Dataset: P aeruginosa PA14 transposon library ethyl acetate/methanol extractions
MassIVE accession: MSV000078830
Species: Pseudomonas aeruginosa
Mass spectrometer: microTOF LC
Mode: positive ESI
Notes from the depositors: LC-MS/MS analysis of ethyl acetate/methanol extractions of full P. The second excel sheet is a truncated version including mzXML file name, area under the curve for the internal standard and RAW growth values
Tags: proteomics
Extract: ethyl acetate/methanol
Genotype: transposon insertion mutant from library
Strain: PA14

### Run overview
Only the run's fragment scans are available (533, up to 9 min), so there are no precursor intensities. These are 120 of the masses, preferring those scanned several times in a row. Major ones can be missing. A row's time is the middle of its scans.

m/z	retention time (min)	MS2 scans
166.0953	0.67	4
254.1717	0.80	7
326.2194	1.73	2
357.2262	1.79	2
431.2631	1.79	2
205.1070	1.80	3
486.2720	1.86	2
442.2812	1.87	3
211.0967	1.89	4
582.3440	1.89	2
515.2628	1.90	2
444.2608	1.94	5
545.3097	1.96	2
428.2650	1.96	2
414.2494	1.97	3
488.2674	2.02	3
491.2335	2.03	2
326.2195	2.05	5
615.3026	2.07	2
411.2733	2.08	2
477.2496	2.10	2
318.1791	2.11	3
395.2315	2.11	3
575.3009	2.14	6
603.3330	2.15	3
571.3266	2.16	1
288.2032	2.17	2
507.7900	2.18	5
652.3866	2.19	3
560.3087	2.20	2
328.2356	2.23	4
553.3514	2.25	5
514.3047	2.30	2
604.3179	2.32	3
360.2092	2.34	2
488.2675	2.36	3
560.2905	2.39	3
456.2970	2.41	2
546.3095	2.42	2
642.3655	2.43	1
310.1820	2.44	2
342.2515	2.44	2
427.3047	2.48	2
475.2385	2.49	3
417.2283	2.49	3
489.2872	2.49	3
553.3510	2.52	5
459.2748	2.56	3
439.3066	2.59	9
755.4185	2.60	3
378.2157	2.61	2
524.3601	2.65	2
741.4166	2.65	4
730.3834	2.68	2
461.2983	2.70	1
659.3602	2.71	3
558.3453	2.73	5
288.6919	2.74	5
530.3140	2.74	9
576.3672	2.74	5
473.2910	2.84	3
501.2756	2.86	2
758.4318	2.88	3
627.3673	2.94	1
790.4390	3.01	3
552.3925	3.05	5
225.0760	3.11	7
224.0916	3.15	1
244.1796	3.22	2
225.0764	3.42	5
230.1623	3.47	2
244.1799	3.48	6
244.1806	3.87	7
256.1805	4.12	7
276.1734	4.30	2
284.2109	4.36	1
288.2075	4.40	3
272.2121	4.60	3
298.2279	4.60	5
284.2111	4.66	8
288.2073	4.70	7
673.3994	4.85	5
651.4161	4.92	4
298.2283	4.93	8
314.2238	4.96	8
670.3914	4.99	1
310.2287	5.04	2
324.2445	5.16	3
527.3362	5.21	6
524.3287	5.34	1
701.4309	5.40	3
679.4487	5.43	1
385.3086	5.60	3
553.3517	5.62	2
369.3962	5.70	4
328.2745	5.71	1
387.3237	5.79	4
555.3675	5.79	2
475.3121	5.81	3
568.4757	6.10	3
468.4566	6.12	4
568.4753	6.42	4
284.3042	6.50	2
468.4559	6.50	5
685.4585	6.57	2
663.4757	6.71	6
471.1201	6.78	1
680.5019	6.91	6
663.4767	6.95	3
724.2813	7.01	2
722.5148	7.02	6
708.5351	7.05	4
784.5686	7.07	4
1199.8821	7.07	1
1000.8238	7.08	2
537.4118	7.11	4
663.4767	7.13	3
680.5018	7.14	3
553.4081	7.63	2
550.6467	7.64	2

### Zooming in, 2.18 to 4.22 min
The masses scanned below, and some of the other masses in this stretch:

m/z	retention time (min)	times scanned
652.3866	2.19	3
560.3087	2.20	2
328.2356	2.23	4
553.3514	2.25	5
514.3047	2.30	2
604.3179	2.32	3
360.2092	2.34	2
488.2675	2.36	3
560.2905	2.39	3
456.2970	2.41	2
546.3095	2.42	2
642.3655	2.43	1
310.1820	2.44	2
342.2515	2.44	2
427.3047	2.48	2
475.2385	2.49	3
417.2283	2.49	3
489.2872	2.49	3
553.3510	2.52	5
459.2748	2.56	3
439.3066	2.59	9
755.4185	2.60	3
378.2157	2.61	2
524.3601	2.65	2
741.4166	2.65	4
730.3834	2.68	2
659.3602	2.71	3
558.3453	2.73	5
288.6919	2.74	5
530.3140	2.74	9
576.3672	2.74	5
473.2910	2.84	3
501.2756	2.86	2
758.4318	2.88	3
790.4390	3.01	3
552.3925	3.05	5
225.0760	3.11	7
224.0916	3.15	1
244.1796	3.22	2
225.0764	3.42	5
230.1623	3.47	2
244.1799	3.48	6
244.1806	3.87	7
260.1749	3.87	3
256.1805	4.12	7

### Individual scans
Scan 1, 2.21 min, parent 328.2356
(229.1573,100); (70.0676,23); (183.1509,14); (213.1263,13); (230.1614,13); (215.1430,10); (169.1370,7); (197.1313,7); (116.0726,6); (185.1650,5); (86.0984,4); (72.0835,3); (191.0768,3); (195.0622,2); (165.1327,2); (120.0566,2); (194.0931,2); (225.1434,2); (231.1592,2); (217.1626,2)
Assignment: Ion formula probably C14H34NO7+. The call may need more than this one scan. Much of the strong signal is not assigned to this ion.

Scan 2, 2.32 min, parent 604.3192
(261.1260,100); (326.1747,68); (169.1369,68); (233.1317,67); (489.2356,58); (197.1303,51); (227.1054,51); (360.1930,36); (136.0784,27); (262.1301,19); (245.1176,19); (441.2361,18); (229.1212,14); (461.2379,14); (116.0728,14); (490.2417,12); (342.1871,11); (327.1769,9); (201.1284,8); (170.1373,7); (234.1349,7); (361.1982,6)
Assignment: Likely CC(C)C(N)C(=O)N1CCCC1C(=O)NC(Cc1ccc(O)cc1)C(=O)N1CCCC1C(=O)NC(CCC(N)=O)C(=O)O or a close isomer (C29H42N6O8, [M+H]+). The selected precursor is its M+1 isotope peak. (p = 0.70)

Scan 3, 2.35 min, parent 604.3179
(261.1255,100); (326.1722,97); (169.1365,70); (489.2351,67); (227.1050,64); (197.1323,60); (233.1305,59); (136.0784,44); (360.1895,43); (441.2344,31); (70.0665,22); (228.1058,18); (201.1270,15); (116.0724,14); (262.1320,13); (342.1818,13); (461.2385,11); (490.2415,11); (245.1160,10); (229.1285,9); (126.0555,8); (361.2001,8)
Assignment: Tentatively CC(C)C(N)C(=O)N1CCCC1C(=O)NC(Cc1ccc(O)cc1)C(=O)N1CCCC1C(=O)NC(CCC(N)=O)C(=O)O or a related isomer (C29H42N6O8, [M+H]+). The selected precursor is its M+1 isotope peak. (p = 0.63)

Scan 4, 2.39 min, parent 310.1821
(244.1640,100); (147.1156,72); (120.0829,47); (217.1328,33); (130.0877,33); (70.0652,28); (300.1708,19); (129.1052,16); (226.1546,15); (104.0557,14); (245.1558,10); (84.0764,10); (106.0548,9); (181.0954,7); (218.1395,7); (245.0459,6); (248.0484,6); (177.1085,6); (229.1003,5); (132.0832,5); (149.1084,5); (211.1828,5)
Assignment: Ion formula probably C20H24NO2+. The call may need more than this one scan. Much of the strong signal is not assigned to this ion.

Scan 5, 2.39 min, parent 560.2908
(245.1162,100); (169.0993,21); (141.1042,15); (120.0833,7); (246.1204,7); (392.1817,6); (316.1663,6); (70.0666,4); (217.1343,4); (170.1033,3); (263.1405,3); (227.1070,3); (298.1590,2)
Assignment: C24H42N5O10+; most likely C24H41N5O10 as [M+H]+. No structure assigned. A better scan would help confirm this. (p = 0.83).
Possible structures for C24H41N5O10 [M+H]+ (probability):
- 0.10 CCC(C)C(NC(=O)C(CCC(=O)O)NC(=O)C(N)C(C)O)C(=O)N1CCCC1C(=O)NC(C(=O)O)C(C)O (in silico)
- 0.06 CC(C)CC(NC(=O)C(CCC(=O)O)NC(=O)C(N)C(C)O)C(=O)N1CCCC1C(=O)NC(C(=O)O)C(C)O (in silico)
- 0.84 something else

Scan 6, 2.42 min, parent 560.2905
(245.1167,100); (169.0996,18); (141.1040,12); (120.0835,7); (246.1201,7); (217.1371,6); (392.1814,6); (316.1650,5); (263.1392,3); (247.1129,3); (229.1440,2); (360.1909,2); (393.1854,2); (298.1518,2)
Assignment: C24H42N5O10+; most likely C24H41N5O10 as [M+H]+. No structure assigned. (p = 0.87). Likely class: Polypeptides. A better scan would help confirm this.
Possible structures for C24H41N5O10 [M+H]+ (probability):
- 0.10 CCC(C)C(NC(=O)C(CCC(=O)O)NC(=O)C(N)C(C)O)C(=O)N1CCCC1C(=O)NC(C(=O)O)C(C)O (in silico)
- 0.06 CC(C)CC(NC(=O)C(CCC(=O)O)NC(=O)C(N)C(C)O)C(=O)N1CCCC1C(=O)NC(C(=O)O)C(C)O (in silico)
- 0.84 something else

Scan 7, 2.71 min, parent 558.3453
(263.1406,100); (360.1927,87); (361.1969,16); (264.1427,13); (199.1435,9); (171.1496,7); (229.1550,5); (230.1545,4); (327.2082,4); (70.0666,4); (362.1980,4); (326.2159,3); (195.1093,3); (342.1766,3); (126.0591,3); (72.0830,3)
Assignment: Ion formula probably C28H44N7O5+. Another ion of the same compound would help confirm this. (p = 0.56)

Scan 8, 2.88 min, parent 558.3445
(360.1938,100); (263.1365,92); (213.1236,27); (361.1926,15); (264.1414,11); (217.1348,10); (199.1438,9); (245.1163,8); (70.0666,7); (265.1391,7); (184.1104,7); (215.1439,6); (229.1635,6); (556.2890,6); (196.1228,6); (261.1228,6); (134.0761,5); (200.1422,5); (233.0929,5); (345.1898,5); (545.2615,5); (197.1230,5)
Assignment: Ion formula probably C28H44N7O5+. Another ion of the same compound would help confirm this. (p = 0.56)

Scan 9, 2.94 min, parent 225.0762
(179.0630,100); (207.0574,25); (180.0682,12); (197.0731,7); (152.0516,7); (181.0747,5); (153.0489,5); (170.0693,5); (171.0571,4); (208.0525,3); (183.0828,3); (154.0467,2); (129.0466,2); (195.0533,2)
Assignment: Ion formula probably C12H9N4O+. Much of the strong signal is not assigned to this ion.

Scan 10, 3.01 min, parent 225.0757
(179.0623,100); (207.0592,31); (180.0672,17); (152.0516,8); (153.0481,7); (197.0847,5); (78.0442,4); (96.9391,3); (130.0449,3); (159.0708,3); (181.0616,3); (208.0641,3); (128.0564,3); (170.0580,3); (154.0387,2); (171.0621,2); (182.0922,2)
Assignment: Ion formula probably C12H9N4O+. Much of the strong signal is not assigned to this ion.

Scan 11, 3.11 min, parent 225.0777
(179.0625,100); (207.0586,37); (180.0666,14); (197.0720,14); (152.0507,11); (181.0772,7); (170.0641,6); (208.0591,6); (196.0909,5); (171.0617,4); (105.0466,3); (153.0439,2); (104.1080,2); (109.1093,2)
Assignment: Ion formula probably C12H9N4O+. Much of the strong signal is not assigned to this ion.

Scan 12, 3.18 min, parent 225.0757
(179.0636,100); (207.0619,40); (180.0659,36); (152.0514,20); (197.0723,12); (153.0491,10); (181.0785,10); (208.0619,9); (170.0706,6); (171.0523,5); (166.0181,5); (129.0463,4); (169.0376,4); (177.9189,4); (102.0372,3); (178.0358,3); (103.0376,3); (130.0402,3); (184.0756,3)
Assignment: Ion formula probably C12H9N4O+. A better scan would help confirm this. Much of the strong signal is not assigned to this ion.

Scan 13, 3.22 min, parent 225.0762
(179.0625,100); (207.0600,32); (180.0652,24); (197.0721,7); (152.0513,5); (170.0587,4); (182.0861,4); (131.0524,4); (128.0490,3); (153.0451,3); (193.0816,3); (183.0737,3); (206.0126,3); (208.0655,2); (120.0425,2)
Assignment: Ion formula probably C12H9N4O+. Much of the strong signal is not assigned to this ion.

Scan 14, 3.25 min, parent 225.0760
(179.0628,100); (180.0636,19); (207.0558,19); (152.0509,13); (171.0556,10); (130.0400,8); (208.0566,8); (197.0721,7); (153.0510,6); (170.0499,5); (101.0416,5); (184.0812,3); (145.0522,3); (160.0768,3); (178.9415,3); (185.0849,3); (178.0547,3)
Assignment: Fragments: 171.0556 C10H7N2O+, 152.0509 C11H6N+, 130.0400 C7H4N3+. Ion formula probably C12H9N4O+. Much of the strong signal is not assigned to this ion.

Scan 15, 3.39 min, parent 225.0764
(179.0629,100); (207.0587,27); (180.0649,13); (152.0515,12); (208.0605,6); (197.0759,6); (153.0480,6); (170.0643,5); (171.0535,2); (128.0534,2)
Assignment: Ion formula probably C12H9N4O+. Much of the strong signal is not assigned to this ion.

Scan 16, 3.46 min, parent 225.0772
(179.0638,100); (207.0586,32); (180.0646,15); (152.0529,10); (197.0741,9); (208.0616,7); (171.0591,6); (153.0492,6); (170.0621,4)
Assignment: Ion formula probably C11H13O5+. A better scan would help confirm this. Much of the strong signal is not assigned to this ion.

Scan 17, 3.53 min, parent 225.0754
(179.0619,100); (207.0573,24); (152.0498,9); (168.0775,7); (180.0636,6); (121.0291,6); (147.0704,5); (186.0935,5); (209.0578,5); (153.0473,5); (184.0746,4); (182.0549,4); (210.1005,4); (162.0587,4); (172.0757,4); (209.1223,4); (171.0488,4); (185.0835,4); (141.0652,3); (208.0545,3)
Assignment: Ion formula probably C12H9N4O+.

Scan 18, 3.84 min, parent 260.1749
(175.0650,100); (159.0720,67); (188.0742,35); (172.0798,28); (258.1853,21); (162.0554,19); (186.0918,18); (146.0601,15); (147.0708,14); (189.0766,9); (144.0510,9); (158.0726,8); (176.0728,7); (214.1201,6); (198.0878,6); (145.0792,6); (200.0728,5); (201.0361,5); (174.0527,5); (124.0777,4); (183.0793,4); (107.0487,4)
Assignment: Probably not a sample metabolite as such: calcium adduct ion, CaC15H26N+. (p = 0.82)

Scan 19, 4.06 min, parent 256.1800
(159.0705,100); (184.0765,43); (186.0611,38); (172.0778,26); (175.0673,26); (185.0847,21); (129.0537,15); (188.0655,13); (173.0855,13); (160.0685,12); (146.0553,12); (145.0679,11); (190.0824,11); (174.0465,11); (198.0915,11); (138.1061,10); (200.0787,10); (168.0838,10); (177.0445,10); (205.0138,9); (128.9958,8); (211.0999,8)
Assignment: Probably not a sample metabolite as such: calcium adduct ion, CaC12H28N2O+. A better scan would help confirm this. (p = 0.67)

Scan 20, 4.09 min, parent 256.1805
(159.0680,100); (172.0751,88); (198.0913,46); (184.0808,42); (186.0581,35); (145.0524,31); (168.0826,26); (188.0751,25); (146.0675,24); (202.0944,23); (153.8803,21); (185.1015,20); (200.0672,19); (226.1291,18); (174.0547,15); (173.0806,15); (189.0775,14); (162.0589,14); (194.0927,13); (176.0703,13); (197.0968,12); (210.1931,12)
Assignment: Probably not a sample metabolite as such: calcium adduct ion, CaC12H28N2O+. A better scan would help confirm this. (p = 0.74)

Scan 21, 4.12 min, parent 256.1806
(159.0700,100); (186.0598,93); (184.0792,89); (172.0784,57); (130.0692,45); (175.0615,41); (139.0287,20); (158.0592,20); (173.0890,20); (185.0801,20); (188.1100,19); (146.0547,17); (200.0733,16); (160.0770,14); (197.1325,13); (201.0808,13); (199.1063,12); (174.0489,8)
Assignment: Probably not a sample metabolite as such: calcium adduct ion, CaC12H28N2O+. A better scan would help confirm this. (p = 0.74)

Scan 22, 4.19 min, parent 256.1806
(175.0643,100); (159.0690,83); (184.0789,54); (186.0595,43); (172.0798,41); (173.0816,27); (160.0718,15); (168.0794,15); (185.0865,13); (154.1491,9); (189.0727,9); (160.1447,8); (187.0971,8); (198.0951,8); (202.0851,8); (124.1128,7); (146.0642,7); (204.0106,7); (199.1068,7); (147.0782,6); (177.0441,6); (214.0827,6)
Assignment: Probably not a sample metabolite as such: calcium adduct ion, CaC12H28N2O+. A better scan would help confirm this. (p = 0.67)

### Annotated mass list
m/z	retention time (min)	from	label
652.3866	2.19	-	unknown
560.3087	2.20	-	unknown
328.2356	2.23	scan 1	tentatively C14H34NO7+ (the spectrum may be mixed)
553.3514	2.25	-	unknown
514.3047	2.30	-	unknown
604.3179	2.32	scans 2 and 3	perhaps an isotope peak of C29H43N6O8+
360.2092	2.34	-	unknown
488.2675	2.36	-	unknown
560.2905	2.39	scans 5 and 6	probably C24H41N5O10 [M+H]+
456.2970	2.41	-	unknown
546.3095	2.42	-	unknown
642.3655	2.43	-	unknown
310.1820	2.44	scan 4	tentatively C20H24NO2+ (the spectrum may be mixed)
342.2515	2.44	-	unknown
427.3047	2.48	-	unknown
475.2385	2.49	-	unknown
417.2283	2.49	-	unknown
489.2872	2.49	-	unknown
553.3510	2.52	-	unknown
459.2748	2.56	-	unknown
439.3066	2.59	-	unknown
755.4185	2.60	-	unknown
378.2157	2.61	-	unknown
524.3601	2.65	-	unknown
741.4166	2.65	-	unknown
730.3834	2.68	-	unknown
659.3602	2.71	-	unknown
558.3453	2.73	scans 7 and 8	tentatively C28H44N7O5+
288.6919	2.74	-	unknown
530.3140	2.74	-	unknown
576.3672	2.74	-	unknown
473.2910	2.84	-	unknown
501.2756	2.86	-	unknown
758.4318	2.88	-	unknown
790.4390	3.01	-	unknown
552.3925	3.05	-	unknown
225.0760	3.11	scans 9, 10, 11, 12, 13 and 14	tentatively C12H9N4O+ (the spectrum may be mixed)
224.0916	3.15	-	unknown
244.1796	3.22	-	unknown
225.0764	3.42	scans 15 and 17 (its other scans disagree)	tentatively C12H9N4O+ (the spectrum may be mixed)
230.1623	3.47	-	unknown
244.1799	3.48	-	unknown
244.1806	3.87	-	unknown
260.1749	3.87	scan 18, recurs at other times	probably a calcium adduct ion (perhaps background, or a peak's tail)
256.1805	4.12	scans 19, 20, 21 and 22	probably a calcium adduct ion